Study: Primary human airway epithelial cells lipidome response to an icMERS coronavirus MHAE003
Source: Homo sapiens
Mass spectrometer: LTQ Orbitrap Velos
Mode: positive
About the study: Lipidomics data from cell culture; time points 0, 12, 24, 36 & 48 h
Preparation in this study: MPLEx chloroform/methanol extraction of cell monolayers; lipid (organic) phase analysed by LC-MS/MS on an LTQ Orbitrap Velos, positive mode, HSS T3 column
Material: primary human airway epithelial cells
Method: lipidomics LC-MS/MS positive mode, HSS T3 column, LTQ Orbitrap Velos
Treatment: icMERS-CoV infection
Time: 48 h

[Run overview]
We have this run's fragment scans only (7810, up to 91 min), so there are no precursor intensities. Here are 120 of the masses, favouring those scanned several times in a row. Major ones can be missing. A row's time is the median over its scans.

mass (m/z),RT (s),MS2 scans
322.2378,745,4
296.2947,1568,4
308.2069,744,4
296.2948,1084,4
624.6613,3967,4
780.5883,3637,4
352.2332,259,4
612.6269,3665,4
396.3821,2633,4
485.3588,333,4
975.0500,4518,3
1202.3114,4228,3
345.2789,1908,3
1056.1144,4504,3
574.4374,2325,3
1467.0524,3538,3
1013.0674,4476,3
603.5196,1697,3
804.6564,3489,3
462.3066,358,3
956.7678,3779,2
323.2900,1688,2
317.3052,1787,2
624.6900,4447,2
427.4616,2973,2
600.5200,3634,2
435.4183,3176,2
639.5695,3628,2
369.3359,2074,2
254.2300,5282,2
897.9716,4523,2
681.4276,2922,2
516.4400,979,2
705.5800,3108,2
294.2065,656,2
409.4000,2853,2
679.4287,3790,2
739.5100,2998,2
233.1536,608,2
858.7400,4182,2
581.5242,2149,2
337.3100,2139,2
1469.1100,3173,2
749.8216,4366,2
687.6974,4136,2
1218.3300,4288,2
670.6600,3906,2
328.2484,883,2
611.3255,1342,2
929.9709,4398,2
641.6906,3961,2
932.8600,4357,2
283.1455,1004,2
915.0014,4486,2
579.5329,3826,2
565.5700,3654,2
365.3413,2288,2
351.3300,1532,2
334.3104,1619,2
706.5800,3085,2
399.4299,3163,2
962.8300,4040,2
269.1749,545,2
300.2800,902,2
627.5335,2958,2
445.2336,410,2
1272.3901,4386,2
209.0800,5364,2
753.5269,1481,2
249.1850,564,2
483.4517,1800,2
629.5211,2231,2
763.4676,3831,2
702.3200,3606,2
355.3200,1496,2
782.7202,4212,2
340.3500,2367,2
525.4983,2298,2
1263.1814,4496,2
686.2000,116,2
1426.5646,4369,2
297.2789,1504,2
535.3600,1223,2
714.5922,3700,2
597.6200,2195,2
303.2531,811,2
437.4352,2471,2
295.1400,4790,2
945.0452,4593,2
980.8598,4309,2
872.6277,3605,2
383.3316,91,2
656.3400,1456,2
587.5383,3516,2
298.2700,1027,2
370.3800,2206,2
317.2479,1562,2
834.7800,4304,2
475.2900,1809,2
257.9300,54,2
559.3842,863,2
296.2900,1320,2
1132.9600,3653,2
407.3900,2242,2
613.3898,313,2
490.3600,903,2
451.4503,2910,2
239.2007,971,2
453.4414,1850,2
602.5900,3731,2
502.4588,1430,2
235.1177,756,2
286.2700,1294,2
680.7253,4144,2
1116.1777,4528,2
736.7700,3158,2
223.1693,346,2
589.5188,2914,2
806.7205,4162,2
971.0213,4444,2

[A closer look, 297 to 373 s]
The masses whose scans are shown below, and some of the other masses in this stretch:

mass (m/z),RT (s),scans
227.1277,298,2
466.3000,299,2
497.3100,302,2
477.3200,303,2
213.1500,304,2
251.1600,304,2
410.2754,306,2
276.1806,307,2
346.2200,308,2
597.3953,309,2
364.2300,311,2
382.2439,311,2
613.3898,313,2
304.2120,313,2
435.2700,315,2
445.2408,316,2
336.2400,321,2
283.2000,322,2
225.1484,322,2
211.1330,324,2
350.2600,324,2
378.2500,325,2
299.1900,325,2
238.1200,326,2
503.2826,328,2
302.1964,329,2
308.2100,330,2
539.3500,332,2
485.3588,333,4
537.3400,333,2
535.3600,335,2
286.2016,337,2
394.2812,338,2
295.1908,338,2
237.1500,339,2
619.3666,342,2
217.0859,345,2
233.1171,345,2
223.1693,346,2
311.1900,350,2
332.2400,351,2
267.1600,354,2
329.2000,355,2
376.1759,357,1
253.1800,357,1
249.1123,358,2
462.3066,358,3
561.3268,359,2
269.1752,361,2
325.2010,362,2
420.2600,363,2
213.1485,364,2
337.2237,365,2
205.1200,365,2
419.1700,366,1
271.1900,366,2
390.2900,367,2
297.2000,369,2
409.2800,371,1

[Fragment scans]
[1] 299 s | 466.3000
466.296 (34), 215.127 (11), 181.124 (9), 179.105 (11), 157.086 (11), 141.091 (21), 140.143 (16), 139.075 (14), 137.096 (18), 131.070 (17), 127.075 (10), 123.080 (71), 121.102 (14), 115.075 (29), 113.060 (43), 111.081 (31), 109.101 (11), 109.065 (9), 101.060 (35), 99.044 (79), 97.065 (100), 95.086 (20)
Ion C22H44NO9+, likely [M+NH4]+ of C22H40O9; structure open. Confidence 0.89.
Annotated peaks:
466.296: C22H44NO9+ (precursor)
215.127: C11H19O4+
179.105: C11H15O2+
157.086: C8H13O3+
141.091: C8H13O2+
139.075: C8H11O2+
137.096: C9H13O+
131.070: C6H11O3+
127.075: C7H11O2+
123.080: C8H11O+
121.102: C9H13+
115.075: C6H11O2+
113.060: C6H9O2+
111.081: C7H11O+
109.101: C8H13+
109.065: C7H9O+
101.060: C5H9O2+
99.044: C5H7O2+
97.065: C6H9O+
95.086: C7H11+

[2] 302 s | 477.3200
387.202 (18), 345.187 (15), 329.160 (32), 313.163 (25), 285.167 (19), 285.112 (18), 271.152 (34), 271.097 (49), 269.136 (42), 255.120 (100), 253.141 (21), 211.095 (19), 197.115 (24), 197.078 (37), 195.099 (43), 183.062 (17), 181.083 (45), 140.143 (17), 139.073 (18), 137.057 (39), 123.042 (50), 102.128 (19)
Ion formula probably C28H45O6+. This scan alone may not settle the call. Some main peaks are unassigned, so the spectrum may be mixed.

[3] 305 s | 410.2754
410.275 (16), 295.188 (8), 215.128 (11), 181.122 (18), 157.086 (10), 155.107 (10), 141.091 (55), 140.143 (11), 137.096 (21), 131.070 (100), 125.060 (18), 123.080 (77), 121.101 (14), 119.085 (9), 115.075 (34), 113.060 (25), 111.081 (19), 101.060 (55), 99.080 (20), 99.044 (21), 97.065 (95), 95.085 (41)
Ion C19H40NO8+, likely [M+NH4]+ of C19H36O8; structure open. Confidence 0.89.
Annotated peaks:
410.275: C19H40NO8+ (precursor)
295.188: C17H27O4+
215.128: C11H19O4+
181.122: C11H17O2+
157.086: C8H13O3+
155.107: C9H15O2+
141.091: C8H13O2+
137.096: C9H13O+
131.070: C6H11O3+
125.060: C7H9O2+
123.080: C8H11O+
121.101: C9H13+
119.085: C9H11+
115.075: C6H11O2+
113.060: C6H9O2+
111.081: C7H11O+
101.060: C5H9O2+
99.080: C6H11O+
99.044: C5H7O2+
97.065: C6H9O+
95.085: C7H11+

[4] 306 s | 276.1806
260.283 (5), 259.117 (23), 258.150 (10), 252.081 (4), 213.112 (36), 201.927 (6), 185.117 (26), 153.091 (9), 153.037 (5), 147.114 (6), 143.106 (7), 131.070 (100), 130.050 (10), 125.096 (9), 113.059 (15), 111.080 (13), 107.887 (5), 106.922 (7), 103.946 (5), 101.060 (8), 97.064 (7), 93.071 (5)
Ion formula probably C13H26NO5+. This ion alone may not settle the call. Confidence 0.63.
Annotated peaks:
213.112: C11H17O4+
185.117: C10H17O3+
143.106: C8H15O2+
131.070: C6H11O3+
130.050: C5H8NO3+
125.096: C8H13O+
113.059: C6H9O2+
111.080: C7H11O+
101.060: C5H9O2+
97.064: C6H9O+
93.071: C7H9+

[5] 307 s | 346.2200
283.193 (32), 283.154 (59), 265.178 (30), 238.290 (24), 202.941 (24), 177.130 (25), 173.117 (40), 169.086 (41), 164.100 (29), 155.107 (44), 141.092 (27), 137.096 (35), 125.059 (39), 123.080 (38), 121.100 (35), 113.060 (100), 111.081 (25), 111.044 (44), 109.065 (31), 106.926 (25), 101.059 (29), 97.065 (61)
Ion formula probably C17H32NO6+. This scan alone may not settle the call. Confidence 0.69.
Annotated peaks:
283.154: C15H23O5+
265.178: C16H25O3+
173.117: C9H17O3+
169.086: C9H13O3+
155.107: C9H15O2+
141.092: C8H13O2+
137.096: C9H13O+
125.059: C7H9O2+
123.080: C8H11O+
121.100: C9H13+
113.060: C6H9O2+
111.081: C7H11O+
111.044: C6H7O2+
109.065: C7H9O+
101.059: C5H9O2+
97.065: C6H9O+

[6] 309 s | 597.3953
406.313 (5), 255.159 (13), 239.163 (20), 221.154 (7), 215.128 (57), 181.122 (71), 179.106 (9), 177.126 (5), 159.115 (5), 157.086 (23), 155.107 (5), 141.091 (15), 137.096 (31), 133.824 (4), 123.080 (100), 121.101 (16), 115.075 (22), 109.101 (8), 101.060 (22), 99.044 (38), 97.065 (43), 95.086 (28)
Small ions: 121.101 C9H13+, 109.101 C8H13+, 95.086 C7H11+. Candidate ion formulas, none certain: C33H57O9+ 0.17; C40H53O4+ 0.12. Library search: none.

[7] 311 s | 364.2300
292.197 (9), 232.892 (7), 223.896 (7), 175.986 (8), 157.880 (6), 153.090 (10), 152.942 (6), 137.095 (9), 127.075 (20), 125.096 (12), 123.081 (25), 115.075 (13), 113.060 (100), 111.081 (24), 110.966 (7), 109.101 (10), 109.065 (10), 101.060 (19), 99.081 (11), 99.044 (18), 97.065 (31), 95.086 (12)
Ion C17H34NO7+, likely [M+NH4]+ of C17H30O7; structure open. Confidence 0.73.
Annotated peaks:
153.090: C9H13O2+
137.095: C9H13O+
127.075: C7H11O2+
125.096: C8H13O+
123.081: C8H11O+
115.075: C6H11O2+
113.060: C6H9O2+
111.081: C7H11O+
109.101: C8H13+
109.065: C7H9O+
101.060: C5H9O2+
99.081: C6H11O+
99.044: C5H7O2+
97.065: C6H9O+
95.086: C7H11+

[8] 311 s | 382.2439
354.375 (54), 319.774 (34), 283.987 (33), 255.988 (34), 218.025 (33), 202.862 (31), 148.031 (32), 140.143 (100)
Ion formula probably C17H36NO8+. This ion alone may not settle the call.

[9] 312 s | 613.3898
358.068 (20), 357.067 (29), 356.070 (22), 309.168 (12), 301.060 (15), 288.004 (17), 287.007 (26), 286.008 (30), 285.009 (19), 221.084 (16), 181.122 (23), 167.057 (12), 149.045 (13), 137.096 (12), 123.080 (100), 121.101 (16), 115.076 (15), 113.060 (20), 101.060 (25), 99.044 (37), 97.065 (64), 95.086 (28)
Small ions: 121.101 C9H13+, 95.086 C7H11+. No formula scored well. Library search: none.

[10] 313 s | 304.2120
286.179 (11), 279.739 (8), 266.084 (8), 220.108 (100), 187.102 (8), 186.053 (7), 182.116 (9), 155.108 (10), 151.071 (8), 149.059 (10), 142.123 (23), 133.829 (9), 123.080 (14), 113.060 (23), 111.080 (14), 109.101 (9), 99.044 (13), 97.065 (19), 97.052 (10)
Small ions: 109.101 C8H13+. Candidate ion formulas, none certain: C15H30NO5+ 0.17. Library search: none.

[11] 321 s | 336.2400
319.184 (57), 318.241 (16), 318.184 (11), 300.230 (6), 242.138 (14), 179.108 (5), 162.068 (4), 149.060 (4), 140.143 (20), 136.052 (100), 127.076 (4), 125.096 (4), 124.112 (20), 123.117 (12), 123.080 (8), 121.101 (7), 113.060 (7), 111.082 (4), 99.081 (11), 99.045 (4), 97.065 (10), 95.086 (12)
Small ions: 140.143 C9H18N+, 124.112 C8H14N+, 123.117 C9H15+, 121.101 C9H13+, 95.086 C7H11+. No formula scored well. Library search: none.

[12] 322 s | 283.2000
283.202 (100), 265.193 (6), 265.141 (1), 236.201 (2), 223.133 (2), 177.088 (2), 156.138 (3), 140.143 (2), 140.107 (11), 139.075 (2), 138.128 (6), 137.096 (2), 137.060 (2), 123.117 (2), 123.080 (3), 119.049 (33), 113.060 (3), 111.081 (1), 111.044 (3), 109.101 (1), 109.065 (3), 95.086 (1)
Level 4: C15H26N2O3 | [M+H]+.
Annotated peaks:
283.202: C15H27N2O3+ (precursor)
223.133: C13H19O3+
156.138: C9H18NO+
140.143: C9H18N+
140.107: C8H14NO+
139.075: C8H11O2+
138.128: C9H16N+
137.096: C9H13O+
137.060: C8H9O2+
123.117: C9H15+
123.080: C8H11O+
119.049: C8H7O+
113.060: C6H9O2+
111.081: C7H11O+
111.044: C6H7O2+
109.065: C7H9O+
95.086: C7H11+

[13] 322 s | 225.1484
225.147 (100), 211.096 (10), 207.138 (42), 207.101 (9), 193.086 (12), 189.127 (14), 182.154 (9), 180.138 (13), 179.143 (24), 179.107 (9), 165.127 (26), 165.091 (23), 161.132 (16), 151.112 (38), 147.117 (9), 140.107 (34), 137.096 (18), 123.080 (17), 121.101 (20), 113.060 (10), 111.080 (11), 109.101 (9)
Composition C13H21O3+; not identified further. This ion alone may not settle the call. Confidence 0.97.
Annotated peaks:
225.147: C13H21O3+ (precursor)
207.138: C13H19O2+
189.127: C13H17O+
179.143: C12H19O+
179.107: C11H15O2+
165.127: C11H17O+
165.091: C10H13O2+
161.132: C12H17+
151.112: C10H15O+
147.117: C11H15+
137.096: C9H13O+
123.080: C8H11O+
121.101: C9H13+
113.060: C6H9O2+
111.080: C7H11O+
109.101: C8H13+

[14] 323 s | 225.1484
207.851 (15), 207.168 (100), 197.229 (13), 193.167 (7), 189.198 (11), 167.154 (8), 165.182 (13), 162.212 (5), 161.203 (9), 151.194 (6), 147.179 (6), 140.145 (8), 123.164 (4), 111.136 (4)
Ion formula probably C13H21O3+. This ion alone may not settle the call. Some main peaks are unassigned, so the spectrum may be mixed.

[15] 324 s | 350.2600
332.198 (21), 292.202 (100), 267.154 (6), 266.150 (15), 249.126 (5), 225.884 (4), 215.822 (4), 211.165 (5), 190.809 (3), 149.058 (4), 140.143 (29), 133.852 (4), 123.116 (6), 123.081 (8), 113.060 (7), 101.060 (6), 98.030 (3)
Small ions: 140.143 C9H18N+, 101.060 C5H9O2+. No formula scored well. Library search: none.

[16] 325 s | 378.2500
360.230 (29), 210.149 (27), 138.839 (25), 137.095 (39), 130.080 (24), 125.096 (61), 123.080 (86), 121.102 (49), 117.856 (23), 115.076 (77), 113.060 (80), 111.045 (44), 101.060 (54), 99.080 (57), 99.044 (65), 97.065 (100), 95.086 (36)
Small ions: 121.102 C9H13+, 111.045 C6H7O2+, 95.086 C7H11+. Candidate ion formulas, none certain: C18H36NO7+ 0.10. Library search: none.

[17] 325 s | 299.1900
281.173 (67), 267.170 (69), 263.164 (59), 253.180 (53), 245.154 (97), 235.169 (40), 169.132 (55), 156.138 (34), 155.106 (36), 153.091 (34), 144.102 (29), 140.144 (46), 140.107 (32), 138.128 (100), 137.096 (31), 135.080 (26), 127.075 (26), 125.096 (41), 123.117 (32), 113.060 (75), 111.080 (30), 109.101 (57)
Small ions: 140.144 C9H18N+, 138.128 C9H16N+, 123.117 C9H15+, 109.101 C8H13+. No formula scored well. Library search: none.

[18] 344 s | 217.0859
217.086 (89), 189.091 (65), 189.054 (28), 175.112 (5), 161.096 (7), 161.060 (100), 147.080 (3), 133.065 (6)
Composition C13H13O3+; not identified further. Confidence 1.00.
Annotated peaks:
217.086: C13H13O3+ (precursor)
189.091: C12H13O2+
189.054: C11H9O3+
161.096: C11H13O+
161.060: C10H9O2+
133.065: C9H9O+

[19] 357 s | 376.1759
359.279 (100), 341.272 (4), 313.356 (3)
Ion formula probably C20H26NO6+. This scan alone may not settle the call. Some main peaks are unassigned, so the spectrum may be mixed.

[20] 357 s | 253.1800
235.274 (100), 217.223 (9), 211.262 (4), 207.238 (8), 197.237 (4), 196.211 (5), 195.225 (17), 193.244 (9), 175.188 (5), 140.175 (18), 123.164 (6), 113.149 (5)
Ion formula probably C15H25O3+. This scan alone may not settle the call. Some main peaks are unassigned, so the spectrum may be mixed.

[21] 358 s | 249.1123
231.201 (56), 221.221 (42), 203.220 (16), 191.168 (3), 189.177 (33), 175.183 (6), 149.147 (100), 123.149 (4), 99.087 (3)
Composition C14H17O4+; not identified further. This scan alone may not settle the call. Some main peaks are unassigned, so the spectrum may be mixed.

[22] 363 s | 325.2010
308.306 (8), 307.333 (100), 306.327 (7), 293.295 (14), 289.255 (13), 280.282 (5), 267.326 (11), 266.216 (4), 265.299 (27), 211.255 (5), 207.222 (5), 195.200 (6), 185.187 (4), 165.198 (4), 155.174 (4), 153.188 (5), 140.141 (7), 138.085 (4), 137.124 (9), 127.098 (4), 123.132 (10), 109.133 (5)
Composition C18H29O5+; not identified further. This scan alone may not settle the call. Some main peaks are unassigned, so the spectrum may be mixed.

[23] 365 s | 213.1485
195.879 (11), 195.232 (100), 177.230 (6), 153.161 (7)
Composition C12H21O3+; not identified further. This scan alone may not settle the call. Some main peaks are unassigned, so the spectrum may be mixed.

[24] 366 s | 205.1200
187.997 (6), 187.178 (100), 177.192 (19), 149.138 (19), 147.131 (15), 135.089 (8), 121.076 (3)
Ion formula probably C13H17O2+. This scan alone may not settle the call. Some main peaks are unassigned, so the spectrum may be mixed.

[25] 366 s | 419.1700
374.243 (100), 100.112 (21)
Ion formula probably C22H27O8+. This ion alone may not settle the call. Some main peaks are unassigned, so the spectrum may be mixed.

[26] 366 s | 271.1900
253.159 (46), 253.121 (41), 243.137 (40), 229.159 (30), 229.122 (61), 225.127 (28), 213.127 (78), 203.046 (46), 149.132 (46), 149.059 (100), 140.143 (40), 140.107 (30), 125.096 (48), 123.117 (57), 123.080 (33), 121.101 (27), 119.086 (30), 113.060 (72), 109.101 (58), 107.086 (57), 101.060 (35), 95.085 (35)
Ion formula probably C15H27O4+. Confidence 0.52.
Chance of each structure for C15H26O4 [M+H]+:
0.17 Ethylene brassylate, O=C1CCCCCCCCCCCC(=O)OCCO1
0.83 none of these
Annotated peaks:
149.132: C11H17+
149.059: C9H9O2+
125.096: C8H13O+
123.117: C9H15+
123.080: C8H11O+
121.101: C9H13+
119.086: C9H11+
113.060: C6H9O2+
109.101: C8H13+
107.086: C8H11+
101.060: C5H9O2+
95.085: C7H11+

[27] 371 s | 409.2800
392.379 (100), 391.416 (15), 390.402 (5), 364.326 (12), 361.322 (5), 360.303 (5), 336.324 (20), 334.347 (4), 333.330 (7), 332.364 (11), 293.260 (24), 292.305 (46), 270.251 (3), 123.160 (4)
Ion formula probably C21H37N4O4+. This ion alone may not settle the call. Some main peaks are unassigned, so the spectrum may be mixed.

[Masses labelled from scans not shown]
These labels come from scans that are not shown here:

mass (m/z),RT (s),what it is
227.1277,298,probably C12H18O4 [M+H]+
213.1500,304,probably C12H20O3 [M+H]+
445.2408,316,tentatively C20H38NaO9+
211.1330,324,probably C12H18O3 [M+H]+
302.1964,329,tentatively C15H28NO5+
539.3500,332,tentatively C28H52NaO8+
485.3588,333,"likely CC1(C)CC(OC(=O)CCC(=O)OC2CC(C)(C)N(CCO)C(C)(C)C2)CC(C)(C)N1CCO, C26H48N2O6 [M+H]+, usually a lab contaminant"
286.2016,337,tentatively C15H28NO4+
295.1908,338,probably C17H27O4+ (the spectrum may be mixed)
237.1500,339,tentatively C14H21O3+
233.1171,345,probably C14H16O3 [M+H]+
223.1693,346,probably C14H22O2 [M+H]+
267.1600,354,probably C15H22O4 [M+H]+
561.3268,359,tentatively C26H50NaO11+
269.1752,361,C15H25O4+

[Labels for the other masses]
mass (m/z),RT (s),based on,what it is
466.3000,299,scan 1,probably C22H40O9 [M+NH4]+
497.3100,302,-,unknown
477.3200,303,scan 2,tentatively C28H45O6+ (the spectrum may be mixed)
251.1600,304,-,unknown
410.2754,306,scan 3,probably C19H36O8 [M+NH4]+
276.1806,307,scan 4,tentatively C13H26NO5+
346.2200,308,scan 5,tentatively C17H32NO6+
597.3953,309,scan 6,unknown
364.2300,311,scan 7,probably C17H30O7 [M+NH4]+
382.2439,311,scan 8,tentatively C17H36NO8+
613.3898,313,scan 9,unknown
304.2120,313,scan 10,unknown
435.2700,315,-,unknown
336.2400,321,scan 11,unknown
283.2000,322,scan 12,probably C15H26N2O3 [M+H]+
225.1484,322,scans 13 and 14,probably C13H21O3+
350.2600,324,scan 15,unknown
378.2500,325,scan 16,unknown
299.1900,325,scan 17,unknown
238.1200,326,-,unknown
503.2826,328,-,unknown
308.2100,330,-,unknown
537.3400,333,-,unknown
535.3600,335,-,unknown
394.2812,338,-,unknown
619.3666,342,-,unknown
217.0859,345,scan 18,C13H13O3+
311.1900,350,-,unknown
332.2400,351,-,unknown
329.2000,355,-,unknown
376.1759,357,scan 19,tentatively C20H26NO6+ (the spectrum may be mixed)
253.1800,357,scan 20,tentatively C15H25O3+ (the spectrum may be mixed)
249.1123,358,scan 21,probably C14H17O4+ (the spectrum may be mixed)
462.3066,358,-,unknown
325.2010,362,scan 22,probably C18H29O5+ (the spectrum may be mixed)
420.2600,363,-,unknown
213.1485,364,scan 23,probably C12H21O3+ (the spectrum may be mixed)
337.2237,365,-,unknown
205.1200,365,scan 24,tentatively C13H17O2+ (the spectrum may be mixed)
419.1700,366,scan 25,tentatively C22H27O8+ (the spectrum may be mixed)
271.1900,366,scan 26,tentatively C15H27O4+
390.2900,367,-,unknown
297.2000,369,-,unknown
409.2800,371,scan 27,tentatively C21H37N4O4+ (the spectrum may be mixed)